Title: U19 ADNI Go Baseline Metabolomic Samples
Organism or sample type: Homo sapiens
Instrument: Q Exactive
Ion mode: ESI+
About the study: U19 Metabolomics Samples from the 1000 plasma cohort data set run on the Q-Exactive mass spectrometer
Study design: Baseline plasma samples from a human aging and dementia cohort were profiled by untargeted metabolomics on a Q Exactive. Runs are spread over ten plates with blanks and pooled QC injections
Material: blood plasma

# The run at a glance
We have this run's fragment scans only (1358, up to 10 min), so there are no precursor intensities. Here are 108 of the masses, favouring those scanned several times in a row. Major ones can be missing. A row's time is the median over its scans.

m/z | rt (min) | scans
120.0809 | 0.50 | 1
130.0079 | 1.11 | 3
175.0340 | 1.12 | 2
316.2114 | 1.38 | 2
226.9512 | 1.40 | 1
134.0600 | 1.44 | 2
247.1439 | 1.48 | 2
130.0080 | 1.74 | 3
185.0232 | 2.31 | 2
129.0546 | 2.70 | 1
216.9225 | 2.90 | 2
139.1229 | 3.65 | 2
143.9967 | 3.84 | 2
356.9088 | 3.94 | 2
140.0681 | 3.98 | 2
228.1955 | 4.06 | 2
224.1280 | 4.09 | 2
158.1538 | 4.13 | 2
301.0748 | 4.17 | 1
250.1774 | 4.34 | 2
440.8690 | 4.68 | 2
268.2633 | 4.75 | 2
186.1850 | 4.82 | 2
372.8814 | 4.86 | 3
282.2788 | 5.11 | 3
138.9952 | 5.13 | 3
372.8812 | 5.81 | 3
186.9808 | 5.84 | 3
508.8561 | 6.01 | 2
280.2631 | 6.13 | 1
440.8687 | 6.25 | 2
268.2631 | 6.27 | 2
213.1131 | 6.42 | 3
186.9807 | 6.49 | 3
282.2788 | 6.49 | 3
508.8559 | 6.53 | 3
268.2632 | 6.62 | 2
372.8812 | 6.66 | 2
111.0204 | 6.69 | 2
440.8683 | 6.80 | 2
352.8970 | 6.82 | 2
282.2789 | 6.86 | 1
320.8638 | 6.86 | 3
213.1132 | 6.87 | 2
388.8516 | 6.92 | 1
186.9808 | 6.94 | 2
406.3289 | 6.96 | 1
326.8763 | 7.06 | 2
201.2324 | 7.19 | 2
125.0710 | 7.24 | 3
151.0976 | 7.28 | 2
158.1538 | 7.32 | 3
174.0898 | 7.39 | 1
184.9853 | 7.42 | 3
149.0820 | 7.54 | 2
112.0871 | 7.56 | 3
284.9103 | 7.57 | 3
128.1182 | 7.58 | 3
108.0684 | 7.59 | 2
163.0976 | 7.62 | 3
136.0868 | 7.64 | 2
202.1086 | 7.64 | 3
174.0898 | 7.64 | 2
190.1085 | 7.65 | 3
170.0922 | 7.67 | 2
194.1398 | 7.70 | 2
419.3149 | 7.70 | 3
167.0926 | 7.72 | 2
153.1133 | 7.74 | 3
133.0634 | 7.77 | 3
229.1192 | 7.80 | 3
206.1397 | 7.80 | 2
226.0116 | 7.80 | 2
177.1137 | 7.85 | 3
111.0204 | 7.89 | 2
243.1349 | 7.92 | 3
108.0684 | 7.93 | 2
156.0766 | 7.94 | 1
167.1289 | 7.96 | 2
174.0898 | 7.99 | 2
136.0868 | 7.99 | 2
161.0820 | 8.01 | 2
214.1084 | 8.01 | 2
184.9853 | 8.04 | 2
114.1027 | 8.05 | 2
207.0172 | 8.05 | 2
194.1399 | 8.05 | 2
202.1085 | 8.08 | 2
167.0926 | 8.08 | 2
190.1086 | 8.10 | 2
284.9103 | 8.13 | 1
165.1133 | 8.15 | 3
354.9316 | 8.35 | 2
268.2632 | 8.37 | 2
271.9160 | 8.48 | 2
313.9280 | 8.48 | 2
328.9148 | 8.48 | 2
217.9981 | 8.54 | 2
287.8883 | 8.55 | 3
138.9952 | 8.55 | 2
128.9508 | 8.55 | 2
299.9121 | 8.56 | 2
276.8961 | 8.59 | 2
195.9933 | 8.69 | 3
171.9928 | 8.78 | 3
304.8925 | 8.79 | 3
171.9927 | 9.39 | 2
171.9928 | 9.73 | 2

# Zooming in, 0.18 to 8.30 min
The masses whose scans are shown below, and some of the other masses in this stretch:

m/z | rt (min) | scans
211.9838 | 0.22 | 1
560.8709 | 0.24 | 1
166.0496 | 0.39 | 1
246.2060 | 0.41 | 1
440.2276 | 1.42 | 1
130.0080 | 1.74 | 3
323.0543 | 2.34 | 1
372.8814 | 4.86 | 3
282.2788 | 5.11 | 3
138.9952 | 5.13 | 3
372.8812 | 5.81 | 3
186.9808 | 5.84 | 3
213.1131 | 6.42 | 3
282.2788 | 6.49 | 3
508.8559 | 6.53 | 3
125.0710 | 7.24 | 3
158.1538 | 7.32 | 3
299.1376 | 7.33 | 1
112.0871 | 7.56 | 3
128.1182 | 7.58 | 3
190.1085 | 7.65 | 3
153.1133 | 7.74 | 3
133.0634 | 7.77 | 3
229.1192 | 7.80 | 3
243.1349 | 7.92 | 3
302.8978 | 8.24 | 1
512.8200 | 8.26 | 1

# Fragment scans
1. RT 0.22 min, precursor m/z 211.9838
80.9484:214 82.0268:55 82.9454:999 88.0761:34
Likely inorganic or metal-containing ion. Confidence 0.80.

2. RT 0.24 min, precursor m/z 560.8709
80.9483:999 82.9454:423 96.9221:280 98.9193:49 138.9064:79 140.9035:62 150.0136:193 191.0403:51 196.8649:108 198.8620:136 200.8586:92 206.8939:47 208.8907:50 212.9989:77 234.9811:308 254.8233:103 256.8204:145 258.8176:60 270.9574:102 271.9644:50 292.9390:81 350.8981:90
Likely inorganic or metal-containing ion. Confidence 0.80.

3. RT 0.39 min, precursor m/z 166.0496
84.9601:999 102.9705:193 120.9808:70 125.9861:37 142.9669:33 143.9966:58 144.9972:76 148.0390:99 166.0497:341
Reads as calcium adduct ion (CaC2H12N3O3+). Confidence 0.59.

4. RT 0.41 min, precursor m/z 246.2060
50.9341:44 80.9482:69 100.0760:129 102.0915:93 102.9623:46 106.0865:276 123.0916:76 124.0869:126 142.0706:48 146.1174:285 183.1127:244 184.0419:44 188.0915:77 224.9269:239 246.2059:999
Ion formula C13H28NO3+; adduct and structure open.

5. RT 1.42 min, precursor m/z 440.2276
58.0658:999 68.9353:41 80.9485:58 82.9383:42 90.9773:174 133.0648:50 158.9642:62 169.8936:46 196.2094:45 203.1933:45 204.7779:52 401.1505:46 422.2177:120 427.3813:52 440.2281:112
Tentatively CN(C)CC(c1ccc(OC2OC(C(=O)O)C(O)C(O)C2O)cc1)C1(O)CCCCC1 or a related isomer (C22H33NO8, [M+H]+). Confidence 0.62. Class: Organooxygen compounds. A better scan would help confirm this.
Assigned peaks:
58.0658: C3H8N+
133.0648: C9H9O+
422.2177: C22H32NO7+
440.2281: C22H34NO8+ precursor

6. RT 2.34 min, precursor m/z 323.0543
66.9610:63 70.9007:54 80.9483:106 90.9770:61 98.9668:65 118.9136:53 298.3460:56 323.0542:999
Likely inorganic or metal-containing ion. Confidence 0.65.

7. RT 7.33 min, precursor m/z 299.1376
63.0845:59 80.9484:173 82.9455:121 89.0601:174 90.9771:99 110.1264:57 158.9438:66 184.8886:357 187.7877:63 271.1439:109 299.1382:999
Ion formula C17H19N2O3+; adduct and structure open. A better scan would help confirm this.

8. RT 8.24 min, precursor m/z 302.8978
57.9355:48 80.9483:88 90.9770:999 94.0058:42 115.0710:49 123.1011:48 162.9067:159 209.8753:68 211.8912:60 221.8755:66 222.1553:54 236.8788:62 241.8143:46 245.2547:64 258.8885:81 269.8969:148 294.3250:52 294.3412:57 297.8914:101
Likely inorganic or metal-containing ion. Confidence 0.80.

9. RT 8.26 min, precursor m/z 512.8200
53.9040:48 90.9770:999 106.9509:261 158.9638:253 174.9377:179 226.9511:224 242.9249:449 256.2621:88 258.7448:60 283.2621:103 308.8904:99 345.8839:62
Likely inorganic or metal-containing ion. Confidence 0.80.

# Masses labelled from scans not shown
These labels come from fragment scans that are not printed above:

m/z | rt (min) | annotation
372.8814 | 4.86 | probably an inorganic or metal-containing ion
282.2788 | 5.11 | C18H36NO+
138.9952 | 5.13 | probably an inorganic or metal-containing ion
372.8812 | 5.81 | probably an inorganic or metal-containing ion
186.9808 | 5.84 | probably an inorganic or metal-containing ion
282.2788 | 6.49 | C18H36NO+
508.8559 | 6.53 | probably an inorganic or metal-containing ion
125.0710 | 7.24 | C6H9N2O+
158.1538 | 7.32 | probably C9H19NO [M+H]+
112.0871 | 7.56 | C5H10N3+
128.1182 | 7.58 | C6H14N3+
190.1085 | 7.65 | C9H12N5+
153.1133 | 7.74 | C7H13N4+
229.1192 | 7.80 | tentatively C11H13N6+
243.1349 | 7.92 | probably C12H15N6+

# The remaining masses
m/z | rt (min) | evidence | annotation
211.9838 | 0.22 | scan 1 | probably an inorganic or metal-containing ion
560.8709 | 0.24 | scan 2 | probably an inorganic or metal-containing ion
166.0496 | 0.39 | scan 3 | probably a calcium adduct ion
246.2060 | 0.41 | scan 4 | probably C13H28NO3+
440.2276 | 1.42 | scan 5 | tentatively CN(C)CC(c1ccc(OC2OC(C(=O)O)C(O)C(O)C2O)cc1)C1(O)CCCCC1 or an isomer, C22H33NO8 [M+H]+
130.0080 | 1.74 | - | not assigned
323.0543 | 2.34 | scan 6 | probably an inorganic or metal-containing ion
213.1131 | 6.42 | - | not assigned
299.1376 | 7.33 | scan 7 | probably C17H19N2O3+
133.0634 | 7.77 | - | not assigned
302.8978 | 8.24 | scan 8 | probably an inorganic or metal-containing ion
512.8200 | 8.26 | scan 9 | probably an inorganic or metal-containing ion